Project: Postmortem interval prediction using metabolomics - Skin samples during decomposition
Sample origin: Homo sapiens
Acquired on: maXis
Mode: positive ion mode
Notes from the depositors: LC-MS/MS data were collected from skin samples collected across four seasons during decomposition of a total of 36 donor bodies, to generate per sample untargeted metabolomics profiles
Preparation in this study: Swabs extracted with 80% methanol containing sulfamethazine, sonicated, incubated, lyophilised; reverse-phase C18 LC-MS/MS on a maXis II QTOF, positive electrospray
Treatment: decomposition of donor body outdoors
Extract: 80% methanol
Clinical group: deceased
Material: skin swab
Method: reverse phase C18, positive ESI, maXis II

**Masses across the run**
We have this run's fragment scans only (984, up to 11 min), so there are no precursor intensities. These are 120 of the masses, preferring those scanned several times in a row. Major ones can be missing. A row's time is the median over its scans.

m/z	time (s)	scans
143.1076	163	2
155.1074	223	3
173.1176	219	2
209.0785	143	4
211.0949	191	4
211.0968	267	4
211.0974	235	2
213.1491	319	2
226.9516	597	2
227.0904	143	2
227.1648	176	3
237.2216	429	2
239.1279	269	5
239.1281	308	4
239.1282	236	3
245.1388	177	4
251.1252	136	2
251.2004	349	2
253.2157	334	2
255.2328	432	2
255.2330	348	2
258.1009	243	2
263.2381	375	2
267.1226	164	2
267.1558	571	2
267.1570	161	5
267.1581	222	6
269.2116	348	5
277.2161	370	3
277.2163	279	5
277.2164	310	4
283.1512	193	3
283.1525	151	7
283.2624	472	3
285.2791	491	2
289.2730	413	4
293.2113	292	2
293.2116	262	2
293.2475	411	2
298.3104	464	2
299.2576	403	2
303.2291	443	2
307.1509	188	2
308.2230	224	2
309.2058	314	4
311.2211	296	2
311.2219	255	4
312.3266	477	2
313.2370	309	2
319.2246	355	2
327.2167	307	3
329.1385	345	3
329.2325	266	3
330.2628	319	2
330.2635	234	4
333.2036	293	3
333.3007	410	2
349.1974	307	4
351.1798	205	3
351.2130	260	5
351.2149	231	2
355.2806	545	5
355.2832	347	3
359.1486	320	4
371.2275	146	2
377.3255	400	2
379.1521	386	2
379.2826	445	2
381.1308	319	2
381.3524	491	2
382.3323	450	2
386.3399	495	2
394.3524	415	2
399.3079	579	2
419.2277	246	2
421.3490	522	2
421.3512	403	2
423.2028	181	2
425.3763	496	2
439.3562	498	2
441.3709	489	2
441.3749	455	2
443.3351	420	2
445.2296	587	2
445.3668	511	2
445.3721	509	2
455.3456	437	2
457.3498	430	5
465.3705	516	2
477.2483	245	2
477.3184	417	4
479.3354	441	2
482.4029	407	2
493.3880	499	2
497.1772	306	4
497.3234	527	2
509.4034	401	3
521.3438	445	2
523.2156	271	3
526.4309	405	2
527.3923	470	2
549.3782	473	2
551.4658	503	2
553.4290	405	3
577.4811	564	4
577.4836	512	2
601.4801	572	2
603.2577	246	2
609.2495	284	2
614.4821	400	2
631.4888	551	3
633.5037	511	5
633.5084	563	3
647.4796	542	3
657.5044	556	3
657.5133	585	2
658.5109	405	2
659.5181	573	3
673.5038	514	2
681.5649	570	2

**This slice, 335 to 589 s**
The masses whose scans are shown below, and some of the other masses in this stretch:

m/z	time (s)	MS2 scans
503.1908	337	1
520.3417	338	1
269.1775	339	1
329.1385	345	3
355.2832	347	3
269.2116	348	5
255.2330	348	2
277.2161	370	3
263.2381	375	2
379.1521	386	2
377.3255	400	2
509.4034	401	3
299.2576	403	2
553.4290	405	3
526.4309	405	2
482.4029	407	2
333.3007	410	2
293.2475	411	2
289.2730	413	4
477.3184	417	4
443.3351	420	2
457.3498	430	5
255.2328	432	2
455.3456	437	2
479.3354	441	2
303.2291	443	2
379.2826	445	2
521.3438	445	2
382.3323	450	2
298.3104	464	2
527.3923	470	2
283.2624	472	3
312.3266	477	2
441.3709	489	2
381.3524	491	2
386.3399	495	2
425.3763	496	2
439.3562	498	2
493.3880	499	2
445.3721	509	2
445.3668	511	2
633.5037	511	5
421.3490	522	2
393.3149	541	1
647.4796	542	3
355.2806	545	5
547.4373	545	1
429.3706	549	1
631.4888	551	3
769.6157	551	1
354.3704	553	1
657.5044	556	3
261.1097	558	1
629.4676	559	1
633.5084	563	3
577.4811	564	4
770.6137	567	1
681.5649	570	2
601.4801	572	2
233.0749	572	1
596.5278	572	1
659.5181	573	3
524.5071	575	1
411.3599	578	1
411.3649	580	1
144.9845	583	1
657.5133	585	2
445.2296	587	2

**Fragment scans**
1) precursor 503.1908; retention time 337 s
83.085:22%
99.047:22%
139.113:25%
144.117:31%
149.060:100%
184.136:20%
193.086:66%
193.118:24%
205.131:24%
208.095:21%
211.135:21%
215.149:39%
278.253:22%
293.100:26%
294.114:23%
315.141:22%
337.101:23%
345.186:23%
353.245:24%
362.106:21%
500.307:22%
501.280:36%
Composition C26H31O10+; not identified further. A better scan would help confirm this.

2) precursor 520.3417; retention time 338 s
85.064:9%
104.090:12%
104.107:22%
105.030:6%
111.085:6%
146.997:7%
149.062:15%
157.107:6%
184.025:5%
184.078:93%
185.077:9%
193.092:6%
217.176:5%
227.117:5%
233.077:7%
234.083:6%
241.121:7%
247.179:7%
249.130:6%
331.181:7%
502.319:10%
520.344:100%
Tentatively the lipid LPC 18:2 (C26H50NO7P, [M+H]+).
Peak formulas, by exact mass:
520.344 = precursor
249.130 = C18H17O+
233.077 = C6H18O7P+
184.078 = C12H10NO+
104.107 = C5H14NO+
85.064 = C5H9O+

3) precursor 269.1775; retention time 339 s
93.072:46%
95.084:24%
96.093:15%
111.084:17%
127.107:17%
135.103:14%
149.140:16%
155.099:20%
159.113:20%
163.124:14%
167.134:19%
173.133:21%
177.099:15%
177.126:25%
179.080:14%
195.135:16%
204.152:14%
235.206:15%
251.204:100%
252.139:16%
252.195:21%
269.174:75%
Fragments with one fitting formula: 149.140 C5H17N4O+. Formula: undetermined. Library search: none.

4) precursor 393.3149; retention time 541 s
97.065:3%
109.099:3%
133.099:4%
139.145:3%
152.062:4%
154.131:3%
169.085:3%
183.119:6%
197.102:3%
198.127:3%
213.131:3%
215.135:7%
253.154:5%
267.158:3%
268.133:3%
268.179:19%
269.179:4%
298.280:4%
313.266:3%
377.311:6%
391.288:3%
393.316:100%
Tentative composition C28H41O+. The call may need more than this one scan.

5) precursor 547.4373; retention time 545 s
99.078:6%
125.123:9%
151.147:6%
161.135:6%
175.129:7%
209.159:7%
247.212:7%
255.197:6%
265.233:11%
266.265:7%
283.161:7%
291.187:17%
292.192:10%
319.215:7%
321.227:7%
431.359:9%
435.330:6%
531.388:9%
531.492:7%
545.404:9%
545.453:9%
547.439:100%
Tentative composition C32H60NaO5+. This ion alone may not settle the call.

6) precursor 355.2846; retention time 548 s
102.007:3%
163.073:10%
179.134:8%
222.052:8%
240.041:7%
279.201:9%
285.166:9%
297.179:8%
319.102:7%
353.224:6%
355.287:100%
Tentative composition C21H39O4+. A better scan would help confirm this.

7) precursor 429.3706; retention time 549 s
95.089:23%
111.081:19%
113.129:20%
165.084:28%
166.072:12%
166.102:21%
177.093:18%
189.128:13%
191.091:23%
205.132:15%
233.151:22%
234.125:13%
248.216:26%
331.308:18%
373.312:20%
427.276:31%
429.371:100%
Tentative composition C29H49O2+. A better scan would help confirm this. Some main peaks are unassigned, so the spectrum may be mixed.

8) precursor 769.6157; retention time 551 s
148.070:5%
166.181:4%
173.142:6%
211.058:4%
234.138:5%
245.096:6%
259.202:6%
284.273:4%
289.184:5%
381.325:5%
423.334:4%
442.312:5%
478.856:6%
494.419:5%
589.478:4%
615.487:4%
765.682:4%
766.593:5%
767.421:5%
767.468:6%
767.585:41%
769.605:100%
Tentative composition C43H86NaO9+. This ion alone may not settle the call.

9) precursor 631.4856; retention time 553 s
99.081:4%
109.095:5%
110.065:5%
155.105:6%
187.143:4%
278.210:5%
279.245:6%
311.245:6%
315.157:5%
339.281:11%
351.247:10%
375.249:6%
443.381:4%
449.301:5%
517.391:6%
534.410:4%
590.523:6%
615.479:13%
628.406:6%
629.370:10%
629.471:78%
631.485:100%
Candidate ion formulas, none certain: C34H67N2O8+, score 0.10. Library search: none.

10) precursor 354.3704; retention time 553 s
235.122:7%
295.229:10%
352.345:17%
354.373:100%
Tentative composition C23H48NO+. A better scan would help confirm this.

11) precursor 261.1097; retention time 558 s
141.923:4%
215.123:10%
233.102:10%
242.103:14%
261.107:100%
Tentative composition C13H18NaO4+. This ion alone may not settle the call.

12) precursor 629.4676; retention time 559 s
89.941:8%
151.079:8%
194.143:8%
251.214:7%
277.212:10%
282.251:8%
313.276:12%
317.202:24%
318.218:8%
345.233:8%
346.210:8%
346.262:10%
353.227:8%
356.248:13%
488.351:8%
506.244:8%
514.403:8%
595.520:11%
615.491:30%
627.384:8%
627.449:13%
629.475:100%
Tentative composition C37H66NaO6+. This ion alone may not settle the call.

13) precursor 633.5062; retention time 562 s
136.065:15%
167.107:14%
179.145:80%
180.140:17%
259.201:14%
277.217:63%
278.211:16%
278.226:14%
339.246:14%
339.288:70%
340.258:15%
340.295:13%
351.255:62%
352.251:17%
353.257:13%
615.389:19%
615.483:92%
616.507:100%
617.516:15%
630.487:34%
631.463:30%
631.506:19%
Tentative composition C39H69O6+.

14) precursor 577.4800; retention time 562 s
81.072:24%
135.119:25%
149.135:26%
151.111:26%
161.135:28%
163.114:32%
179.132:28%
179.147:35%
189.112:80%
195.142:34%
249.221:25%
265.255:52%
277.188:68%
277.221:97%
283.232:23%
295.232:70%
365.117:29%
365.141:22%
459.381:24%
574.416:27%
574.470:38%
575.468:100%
Tentative composition C36H65O5+. Some main peaks are unassigned, so the spectrum may be mixed.

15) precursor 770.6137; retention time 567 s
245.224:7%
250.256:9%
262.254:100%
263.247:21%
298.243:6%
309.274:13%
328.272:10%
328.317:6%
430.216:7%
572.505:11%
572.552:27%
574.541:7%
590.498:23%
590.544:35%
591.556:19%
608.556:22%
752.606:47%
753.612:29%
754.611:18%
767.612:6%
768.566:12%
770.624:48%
Likely formula C44H83NO9 ([M+H]+, ion C44H84NO9+). Class: Sphingolipids.
Peak formulas, by exact mass:
770.624 = precursor
752.606 = C44H82NO8+
608.556 = C38H74NO4+
591.556 = C42H71O+
590.498 = C33H68NO7+
262.254 = C18H32N+
250.256 = C17H32N+
245.224 = C18H29+

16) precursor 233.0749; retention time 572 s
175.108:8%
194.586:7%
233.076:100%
Composition C11H14NaO4+; not identified further. This ion alone may not settle the call.

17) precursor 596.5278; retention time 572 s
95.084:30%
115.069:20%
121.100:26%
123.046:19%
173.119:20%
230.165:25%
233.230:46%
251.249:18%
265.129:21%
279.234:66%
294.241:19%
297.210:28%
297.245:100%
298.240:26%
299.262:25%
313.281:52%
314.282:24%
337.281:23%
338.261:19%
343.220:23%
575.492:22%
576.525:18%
Tentative composition C36H70NO5+. A better scan would help confirm this.

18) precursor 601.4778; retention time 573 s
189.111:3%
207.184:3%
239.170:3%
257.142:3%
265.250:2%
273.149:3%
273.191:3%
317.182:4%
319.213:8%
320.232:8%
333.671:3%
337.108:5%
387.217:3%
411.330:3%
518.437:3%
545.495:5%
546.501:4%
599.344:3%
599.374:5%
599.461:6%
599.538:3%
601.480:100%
Tentative composition C36H66NaO5+. This ion alone may not settle the call.

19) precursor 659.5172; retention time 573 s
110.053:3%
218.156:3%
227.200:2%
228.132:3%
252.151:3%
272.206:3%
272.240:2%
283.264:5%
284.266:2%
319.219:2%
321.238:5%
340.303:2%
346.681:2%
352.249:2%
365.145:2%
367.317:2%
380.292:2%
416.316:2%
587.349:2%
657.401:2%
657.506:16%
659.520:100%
Tentative composition C39H72NaO6+. A better scan would help confirm this.

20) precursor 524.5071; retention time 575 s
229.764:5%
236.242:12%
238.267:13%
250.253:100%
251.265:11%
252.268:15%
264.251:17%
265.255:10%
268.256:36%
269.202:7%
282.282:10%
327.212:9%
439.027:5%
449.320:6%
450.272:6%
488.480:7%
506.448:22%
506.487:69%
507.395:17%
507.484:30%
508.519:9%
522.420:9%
Tentative composition C33H66NO3+. A better scan would help confirm this. Some main peaks are unassigned, so the spectrum may be mixed.

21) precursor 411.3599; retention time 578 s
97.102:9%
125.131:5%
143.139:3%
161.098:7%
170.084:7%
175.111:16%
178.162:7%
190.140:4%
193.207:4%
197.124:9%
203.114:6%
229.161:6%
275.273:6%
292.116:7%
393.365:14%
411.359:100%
Tentative composition C29H47O+. A better scan would help confirm this.

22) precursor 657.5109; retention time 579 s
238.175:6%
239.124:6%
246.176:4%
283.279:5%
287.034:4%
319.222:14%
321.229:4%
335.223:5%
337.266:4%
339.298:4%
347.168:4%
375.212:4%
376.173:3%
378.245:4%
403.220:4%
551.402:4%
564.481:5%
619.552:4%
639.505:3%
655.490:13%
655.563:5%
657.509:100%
Tentative composition C39H70NaO6+. This ion alone may not settle the call.

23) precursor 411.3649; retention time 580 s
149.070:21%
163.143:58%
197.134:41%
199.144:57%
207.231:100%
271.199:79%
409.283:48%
Tentative composition C29H47O+. A better scan would help confirm this.

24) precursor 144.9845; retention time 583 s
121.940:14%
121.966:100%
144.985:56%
Likely inorganic or metal-containing ion. A better scan would help confirm this.

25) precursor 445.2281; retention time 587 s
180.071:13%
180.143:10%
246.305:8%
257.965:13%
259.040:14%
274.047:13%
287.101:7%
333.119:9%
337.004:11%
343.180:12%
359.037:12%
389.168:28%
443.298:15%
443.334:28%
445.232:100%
Tentative composition C20H39NaO7P+. A better scan would help confirm this.

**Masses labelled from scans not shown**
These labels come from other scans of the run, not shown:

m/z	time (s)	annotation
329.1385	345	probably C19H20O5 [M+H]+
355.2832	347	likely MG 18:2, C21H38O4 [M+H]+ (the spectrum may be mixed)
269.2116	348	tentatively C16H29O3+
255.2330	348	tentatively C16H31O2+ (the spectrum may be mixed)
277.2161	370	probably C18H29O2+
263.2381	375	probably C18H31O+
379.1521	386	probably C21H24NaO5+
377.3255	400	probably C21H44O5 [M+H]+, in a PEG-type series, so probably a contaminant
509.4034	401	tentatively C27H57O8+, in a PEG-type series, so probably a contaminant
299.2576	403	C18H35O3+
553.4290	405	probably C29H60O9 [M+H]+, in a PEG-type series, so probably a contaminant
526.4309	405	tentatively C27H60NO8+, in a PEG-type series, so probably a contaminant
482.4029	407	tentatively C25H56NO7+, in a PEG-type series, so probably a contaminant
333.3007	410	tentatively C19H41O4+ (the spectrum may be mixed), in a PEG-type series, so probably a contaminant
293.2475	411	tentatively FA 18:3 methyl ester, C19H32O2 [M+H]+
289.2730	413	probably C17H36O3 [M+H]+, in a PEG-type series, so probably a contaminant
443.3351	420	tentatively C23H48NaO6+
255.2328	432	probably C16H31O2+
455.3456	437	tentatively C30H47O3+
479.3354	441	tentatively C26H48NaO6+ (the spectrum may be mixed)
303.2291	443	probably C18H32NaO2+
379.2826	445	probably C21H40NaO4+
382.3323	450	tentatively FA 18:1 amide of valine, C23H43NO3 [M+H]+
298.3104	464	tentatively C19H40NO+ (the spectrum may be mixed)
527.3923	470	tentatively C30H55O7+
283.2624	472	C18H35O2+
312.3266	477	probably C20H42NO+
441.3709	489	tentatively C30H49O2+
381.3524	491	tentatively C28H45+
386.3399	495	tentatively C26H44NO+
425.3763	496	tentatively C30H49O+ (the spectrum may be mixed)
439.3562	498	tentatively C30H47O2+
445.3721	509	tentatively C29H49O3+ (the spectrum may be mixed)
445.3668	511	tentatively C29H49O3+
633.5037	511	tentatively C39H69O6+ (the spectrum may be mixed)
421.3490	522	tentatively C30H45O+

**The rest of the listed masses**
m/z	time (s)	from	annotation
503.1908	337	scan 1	probably C26H31O10+
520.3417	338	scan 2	tentatively LPC 18:2, C26H50NO7P [M+H]+
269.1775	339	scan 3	unknown
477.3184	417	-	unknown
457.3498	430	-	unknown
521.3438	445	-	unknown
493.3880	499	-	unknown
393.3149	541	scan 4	tentatively C28H41O+
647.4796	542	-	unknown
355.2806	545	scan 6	tentatively C21H39O4+
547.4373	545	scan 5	tentatively C32H60NaO5+
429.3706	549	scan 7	tentatively C29H49O2+ (the spectrum may be mixed)
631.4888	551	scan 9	unknown
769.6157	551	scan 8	tentatively C43H86NaO9+
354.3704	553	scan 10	tentatively C23H48NO+
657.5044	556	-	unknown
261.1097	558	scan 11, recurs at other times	tentatively C13H18NaO4+ (perhaps background, or a peak's tail)
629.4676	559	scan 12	tentatively C37H66NaO6+
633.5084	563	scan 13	tentatively C39H69O6+
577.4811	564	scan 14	tentatively C36H65O5+ (the spectrum may be mixed)
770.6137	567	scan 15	probably C44H83NO9 [M+H]+
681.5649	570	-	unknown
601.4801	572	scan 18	tentatively C36H66NaO5+
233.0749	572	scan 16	probably C11H14NaO4+
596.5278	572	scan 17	tentatively C36H70NO5+
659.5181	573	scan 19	tentatively C39H72NaO6+
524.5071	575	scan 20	tentatively C33H66NO3+ (the spectrum may be mixed)
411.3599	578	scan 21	tentatively C29H47O+
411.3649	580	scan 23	tentatively C29H47O+
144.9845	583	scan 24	probably an inorganic or metal-containing ion
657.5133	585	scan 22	tentatively C39H70NaO6+
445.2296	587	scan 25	tentatively C20H39NaO7P+